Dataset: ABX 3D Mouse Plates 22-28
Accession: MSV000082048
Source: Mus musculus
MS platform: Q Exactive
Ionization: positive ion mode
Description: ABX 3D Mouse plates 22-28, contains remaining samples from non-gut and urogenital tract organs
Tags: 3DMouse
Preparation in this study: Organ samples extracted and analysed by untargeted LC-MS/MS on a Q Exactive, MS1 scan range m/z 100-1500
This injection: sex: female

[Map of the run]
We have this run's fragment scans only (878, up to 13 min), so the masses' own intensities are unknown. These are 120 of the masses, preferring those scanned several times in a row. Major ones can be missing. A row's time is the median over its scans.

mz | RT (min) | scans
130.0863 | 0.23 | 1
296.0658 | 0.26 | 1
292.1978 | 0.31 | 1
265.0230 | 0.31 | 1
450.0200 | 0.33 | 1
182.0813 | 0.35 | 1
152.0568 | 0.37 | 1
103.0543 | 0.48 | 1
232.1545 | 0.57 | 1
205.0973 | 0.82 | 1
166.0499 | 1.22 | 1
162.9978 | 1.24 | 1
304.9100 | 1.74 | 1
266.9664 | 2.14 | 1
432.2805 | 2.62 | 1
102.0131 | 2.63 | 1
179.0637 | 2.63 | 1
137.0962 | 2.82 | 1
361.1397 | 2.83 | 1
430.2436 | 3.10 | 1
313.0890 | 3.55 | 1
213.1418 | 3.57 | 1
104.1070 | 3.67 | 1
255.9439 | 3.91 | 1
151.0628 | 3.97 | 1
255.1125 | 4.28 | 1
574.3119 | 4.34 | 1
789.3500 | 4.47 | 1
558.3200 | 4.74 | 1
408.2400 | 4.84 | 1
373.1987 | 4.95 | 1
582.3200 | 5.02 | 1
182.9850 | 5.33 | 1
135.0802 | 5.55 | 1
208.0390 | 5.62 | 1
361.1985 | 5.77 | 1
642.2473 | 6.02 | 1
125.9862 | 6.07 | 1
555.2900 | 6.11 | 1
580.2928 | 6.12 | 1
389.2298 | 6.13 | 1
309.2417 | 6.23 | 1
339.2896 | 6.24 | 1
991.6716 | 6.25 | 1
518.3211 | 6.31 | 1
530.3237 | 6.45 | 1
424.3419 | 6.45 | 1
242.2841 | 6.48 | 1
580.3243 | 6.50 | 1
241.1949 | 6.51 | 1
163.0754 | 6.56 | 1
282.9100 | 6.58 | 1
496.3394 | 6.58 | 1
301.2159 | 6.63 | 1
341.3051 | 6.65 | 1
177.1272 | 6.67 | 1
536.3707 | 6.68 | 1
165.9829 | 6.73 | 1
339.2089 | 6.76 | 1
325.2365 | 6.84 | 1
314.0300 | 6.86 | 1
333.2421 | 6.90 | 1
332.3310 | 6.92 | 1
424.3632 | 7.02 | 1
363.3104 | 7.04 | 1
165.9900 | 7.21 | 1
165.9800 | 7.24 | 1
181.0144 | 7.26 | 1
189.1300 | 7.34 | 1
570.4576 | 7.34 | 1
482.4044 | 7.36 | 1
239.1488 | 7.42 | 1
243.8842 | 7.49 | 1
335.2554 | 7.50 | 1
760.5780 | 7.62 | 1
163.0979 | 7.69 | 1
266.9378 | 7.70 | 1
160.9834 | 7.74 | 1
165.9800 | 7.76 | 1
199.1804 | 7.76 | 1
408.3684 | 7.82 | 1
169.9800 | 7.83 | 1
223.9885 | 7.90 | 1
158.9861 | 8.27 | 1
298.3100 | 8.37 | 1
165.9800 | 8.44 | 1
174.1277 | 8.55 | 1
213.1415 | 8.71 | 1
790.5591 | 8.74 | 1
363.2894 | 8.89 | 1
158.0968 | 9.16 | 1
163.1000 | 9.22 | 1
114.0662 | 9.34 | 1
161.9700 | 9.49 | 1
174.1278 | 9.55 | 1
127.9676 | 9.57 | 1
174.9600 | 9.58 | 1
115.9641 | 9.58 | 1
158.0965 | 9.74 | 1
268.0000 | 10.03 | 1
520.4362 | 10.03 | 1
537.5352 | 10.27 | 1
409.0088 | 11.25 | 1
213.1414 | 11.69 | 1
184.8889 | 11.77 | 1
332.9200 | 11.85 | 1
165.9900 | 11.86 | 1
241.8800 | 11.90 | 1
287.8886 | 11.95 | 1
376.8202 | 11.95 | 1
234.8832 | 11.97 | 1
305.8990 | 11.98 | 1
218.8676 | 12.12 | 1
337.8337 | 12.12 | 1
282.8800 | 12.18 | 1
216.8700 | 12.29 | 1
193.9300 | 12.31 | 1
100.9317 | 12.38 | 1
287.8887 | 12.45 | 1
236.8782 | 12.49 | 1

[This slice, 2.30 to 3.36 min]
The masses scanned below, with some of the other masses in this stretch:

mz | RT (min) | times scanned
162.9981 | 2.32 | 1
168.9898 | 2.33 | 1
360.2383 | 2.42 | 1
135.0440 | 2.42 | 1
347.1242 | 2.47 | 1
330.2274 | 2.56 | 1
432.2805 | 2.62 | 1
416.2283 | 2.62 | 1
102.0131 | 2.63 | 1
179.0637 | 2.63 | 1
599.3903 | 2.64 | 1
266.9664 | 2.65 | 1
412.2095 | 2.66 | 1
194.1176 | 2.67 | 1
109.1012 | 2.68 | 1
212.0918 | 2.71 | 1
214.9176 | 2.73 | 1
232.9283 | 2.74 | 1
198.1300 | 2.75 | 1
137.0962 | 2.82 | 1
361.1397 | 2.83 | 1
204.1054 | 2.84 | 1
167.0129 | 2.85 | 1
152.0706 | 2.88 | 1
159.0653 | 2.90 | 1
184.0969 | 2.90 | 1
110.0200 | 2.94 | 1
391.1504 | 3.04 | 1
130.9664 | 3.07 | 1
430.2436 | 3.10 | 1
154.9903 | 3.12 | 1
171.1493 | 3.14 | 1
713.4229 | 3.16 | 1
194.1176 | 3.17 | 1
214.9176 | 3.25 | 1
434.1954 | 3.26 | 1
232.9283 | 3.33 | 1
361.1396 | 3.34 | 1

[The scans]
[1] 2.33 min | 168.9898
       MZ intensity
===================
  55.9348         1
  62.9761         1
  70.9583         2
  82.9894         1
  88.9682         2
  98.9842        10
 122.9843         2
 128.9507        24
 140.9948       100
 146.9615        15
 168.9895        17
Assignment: Likely formula C3H5O6P ([M+H]+, ion C3H6O6P+).
Peak formulas, by exact mass: 168.9895 precursor | 140.9948 C2H6O5P+ (loss of CO) | 98.9842 H4O4P+ (loss of C3H2O2)
Chance of each structure for C3H5O6P [M+H]+: 0.08 Phosphonopyruvate, O=C(O)C(=O)CP(=O)(O)O | 0.05 Phosphoenolpyruvate, C=C(OP(=O)(O)O)C(=O)O | 0.03 2-[formyloxy(hydroxy)phosphoryl]acetic acid, O=COP(=O)(O)CC(=O)O | 0.84 none of these

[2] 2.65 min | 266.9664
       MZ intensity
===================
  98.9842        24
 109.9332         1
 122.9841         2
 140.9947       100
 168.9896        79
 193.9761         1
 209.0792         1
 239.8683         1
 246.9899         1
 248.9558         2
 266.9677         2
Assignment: Likely 2,3-Bisphosphoglyceric acid, O=C(O)C(COP(=O)(O)O)OP(=O)(O)O (C3H8O10P2, [M+H]+). Likely class: Organic phosphonic acids and derivatives.
Peak formulas, by exact mass: 266.9677 precursor | 168.9896 C3H6O6P+ (loss of H3PO4) | 140.9947 C2H6O5P+ | 98.9842 H4O4P+
Chance of each structure for C3H8O10P2 [M+H]+: 0.77 2,3-Bisphosphoglyceric acid, O=C(O)C(COP(=O)(O)O)OP(=O)(O)O | 0.09 1,3-Bisphosphoglyceric acid, O=C(OP(=O)(O)O)C(O)COP(=O)(O)O | 0.03 (1,2-dihydroxy-3-oxo-3-phosphonooxypropyl)phosphonic acid, O=C(OP(=O)(O)O)C(O)C(O)P(=O)(O)O | 0.11 none of these

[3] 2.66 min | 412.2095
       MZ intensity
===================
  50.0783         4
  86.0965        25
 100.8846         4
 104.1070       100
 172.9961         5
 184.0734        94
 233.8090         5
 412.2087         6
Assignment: A weak lead: LPC 9:1;O, C17H34NO8P, [M+H]+.
Peak formulas, by exact mass: 412.2087 precursor | 184.0734 C5H15NO4P+ | 104.1070 C5H14NO+ | 86.0965 C5H12N+

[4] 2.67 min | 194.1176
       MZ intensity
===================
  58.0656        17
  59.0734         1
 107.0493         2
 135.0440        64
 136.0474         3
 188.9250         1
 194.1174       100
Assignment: Tentatively (4-carboxyphenyl)methyl-trimethylazanium, C[N+](C)(C)Cc1ccc(C(=O)O)cc1 (C11H16NO2, [M]+).
Peak formulas, by exact mass: 194.1174 precursor | 135.0440 C8H7O2+ (loss of C3H9N) | 58.0656 C3H8N+
Chance of each structure for C11H16NO2 [M]+: 0.58 (4-carboxyphenyl)methyl-trimethylazanium, C[N+](C)(C)Cc1ccc(C(=O)O)cc1 | 0.06 (3-carboxyphenyl)methyl-trimethylazanium, C[N+](C)(C)Cc1cccc(C(=O)O)c1 | 0.36 none of these

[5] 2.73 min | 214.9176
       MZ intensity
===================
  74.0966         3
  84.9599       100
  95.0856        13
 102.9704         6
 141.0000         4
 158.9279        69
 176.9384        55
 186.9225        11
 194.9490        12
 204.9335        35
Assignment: Reads as inorganic or metal-containing ion.

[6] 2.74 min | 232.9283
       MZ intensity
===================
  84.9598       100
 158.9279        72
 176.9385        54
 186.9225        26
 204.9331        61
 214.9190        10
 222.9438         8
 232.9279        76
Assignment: Reads as inorganic or metal-containing ion.

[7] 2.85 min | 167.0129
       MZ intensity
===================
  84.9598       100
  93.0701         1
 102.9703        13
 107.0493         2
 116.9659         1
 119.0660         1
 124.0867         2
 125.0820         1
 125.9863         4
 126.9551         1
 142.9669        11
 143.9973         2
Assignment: Probably not a sample metabolite as such: calcium adduct ion, CaC5H7N2O2+.

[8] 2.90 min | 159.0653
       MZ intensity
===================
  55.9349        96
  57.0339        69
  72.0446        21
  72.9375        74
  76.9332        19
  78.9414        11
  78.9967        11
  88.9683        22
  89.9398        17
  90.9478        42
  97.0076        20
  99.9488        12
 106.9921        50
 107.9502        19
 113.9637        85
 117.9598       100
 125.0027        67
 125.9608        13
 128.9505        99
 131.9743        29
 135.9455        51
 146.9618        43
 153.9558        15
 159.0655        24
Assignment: Best ion formula, uncertain: C7H11O4+. This scan alone may not settle the call. Much of the strong signal is not assigned to this ion.

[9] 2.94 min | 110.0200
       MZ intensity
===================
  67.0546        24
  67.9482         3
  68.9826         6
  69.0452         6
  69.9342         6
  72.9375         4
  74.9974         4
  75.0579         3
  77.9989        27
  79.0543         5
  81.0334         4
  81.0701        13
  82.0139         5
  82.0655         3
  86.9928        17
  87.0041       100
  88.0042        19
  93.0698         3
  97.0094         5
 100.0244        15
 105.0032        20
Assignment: Reads as inorganic or metal-containing ion. This scan alone may not settle the call.

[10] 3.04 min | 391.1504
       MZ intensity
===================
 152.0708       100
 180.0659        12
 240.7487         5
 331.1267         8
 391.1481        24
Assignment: Best ion formula, uncertain: C19H23N2O7+.
Peak formulas, by exact mass: 391.1481 precursor | 180.0659 C9H10NO3+ | 152.0708 C8H10NO2+
Chance of each structure for C19H22N2O7 [M+H]+: 0.23 COC(=O)c1cc(OC)c(OC)cc1NC(=O)Nc1ccc(OC)cc1OC | 0.04 COC(=O)C(Cc1ccc(O)c(O)c1)NC(=O)C(N)Cc1ccc(O)c(O)c1 | 0.04 COc1cc(CC(NC(=O)C(N)Cc2ccc(O)c(O)c2)C(=O)O)ccc1O | 0.69 none of these

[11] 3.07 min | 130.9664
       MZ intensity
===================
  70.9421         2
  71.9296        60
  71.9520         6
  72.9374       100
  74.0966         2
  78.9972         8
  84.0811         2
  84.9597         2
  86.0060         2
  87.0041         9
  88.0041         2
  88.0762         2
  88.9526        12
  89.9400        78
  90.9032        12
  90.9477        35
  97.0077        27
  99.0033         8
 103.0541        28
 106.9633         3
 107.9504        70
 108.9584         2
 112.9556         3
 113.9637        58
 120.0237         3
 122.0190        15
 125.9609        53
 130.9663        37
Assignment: Probably not a sample metabolite as such: iron adduct ion, FeC2H5NO2+.

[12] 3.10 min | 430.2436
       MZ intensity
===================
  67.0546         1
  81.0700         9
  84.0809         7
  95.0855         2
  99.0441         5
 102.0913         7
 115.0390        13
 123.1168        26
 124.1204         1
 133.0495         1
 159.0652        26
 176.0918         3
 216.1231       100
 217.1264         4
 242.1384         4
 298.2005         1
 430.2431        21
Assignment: Likely COC(=O)CCC(=O)OCCN1C(C)(C)CC(OC(=O)CCC(=O)OC)CC1(C)C (C21H35NO8, [M+H]+). Likely class: Carboxylic acids and derivatives.
Peak formulas, by exact mass: 430.2431 precursor | 216.1231 C10H18NO4+ | 159.0652 C7H11O4+ | 123.1168 C9H15+ | 115.0390 C5H7O3+ | 102.0913 C5H12NO+ | 99.0441 C5H7O2+ | 84.0809 C5H10N+ tetrahydropyridinium (piperidine type) | 81.0700 C6H9+
Chance of each structure for C21H35NO8 [M+H]+: 0.78 COC(=O)CCC(=O)OCCN1C(C)(C)CC(OC(=O)CCC(=O)OC)CC1(C)C | 0.22 none of these

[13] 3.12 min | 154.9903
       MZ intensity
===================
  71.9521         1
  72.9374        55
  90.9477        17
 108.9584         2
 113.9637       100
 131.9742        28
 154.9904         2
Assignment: Reads as inorganic or metal-containing ion.

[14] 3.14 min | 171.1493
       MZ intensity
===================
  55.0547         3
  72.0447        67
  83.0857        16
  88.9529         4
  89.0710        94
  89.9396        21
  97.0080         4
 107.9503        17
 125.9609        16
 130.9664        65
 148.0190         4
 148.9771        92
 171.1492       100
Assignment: Tentatively 3-Cyclohexyl-1,1-dimethylurea, CN(C)C(=O)NC1CCCCC1 (C9H18N2O, [M+H]+).

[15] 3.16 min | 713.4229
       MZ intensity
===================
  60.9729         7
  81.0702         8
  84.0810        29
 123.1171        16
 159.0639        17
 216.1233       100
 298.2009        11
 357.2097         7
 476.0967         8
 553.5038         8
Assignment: Best ion formula, uncertain: C36H61N2O12+.
Peak formulas, by exact mass: 298.2009 C16H28NO4+ | 216.1233 C10H18NO4+ | 123.1171 C9H15+ | 84.0810 C5H10N+ | 81.0702 C6H9+

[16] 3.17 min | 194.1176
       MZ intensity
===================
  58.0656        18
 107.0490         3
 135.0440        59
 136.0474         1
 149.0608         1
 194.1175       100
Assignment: Tentatively (4-carboxyphenyl)methyl-trimethylazanium, C[N+](C)(C)Cc1ccc(C(=O)O)cc1 (C11H16NO2, [M]+).
Peak formulas, by exact mass: 194.1175 precursor | 135.0440 C8H7O2+ (loss of C3H9N) | 107.0490 C7H7O+ (loss of C4H9NO) | 58.0656 C3H8N+
Chance of each structure for C11H16NO2 [M]+: 0.58 (4-carboxyphenyl)methyl-trimethylazanium, C[N+](C)(C)Cc1ccc(C(=O)O)cc1 | 0.06 (3-carboxyphenyl)methyl-trimethylazanium, C[N+](C)(C)Cc1cccc(C(=O)O)c1 | 0.36 none of these

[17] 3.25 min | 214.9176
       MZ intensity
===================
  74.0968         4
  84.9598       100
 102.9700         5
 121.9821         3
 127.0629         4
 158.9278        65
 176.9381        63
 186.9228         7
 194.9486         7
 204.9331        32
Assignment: Reads as inorganic or metal-containing ion.

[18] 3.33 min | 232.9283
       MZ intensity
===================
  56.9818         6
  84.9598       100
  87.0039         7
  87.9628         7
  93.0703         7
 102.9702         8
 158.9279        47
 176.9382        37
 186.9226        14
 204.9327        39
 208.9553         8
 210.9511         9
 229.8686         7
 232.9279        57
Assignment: Reads as inorganic or metal-containing ion.

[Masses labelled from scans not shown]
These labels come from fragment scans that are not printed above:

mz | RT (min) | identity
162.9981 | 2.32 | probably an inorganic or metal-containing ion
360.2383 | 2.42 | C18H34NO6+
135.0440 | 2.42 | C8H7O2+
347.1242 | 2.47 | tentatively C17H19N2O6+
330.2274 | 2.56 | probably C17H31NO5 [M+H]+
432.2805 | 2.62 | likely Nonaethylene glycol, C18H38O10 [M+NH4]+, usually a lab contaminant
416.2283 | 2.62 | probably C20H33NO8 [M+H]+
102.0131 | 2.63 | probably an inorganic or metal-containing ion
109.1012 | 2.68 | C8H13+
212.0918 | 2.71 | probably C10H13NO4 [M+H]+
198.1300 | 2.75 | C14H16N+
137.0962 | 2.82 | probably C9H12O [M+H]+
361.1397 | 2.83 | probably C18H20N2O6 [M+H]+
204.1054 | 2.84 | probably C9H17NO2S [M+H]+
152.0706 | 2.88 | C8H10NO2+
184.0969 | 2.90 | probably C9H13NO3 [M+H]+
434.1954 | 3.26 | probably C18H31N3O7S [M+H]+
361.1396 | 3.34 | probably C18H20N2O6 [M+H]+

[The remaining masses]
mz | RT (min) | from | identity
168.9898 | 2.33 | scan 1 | probably C3H5O6P [M+H]+
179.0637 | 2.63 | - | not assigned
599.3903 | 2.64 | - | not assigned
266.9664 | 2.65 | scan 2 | likely 2,3-Bisphosphoglyceric acid, C3H8O10P2 [M+H]+
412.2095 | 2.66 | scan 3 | tentatively LPC 9:1;O, C17H34NO8P [M+H]+
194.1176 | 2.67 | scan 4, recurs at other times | tentatively (4-carboxyphenyl)methyl-trimethylazanium, C11H16NO2 [M]+, usually a lab contaminant (perhaps background, or a peak's tail)
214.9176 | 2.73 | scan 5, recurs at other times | probably an inorganic or metal-containing ion (perhaps background, or a peak's tail)
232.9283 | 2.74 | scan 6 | probably an inorganic or metal-containing ion
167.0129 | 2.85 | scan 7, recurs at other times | probably a calcium adduct ion (perhaps background, or a peak's tail)
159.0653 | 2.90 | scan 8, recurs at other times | tentatively C7H11O4+ (the spectrum may be mixed) (perhaps background, or a peak's tail)
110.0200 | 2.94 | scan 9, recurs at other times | probably an inorganic or metal-containing ion (perhaps background, or a peak's tail)
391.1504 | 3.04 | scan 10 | tentatively C19H23N2O7+
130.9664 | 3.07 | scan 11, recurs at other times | probably an iron adduct ion (perhaps background, or a peak's tail)
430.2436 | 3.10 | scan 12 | likely COC(=O)CCC(=O)OCCN1C(C)(C)CC(OC(=O)CCC(=O)OC)CC1(C)C, C21H35NO8 [M+H]+, usually a lab contaminant
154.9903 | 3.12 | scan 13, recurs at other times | probably an inorganic or metal-containing ion (perhaps background, or a peak's tail)
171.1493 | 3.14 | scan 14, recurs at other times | tentatively 3-Cyclohexyl-1,1-dimethylurea, C9H18N2O [M+H]+ (perhaps background, or a peak's tail)
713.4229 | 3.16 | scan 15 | tentatively C36H61N2O12+
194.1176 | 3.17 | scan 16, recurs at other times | tentatively (4-carboxyphenyl)methyl-trimethylazanium, C11H16NO2 [M]+, usually a lab contaminant (perhaps background, or a peak's tail)
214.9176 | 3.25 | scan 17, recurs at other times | probably an inorganic or metal-containing ion (perhaps background, or a peak's tail)
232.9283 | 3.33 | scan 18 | probably an inorganic or metal-containing ion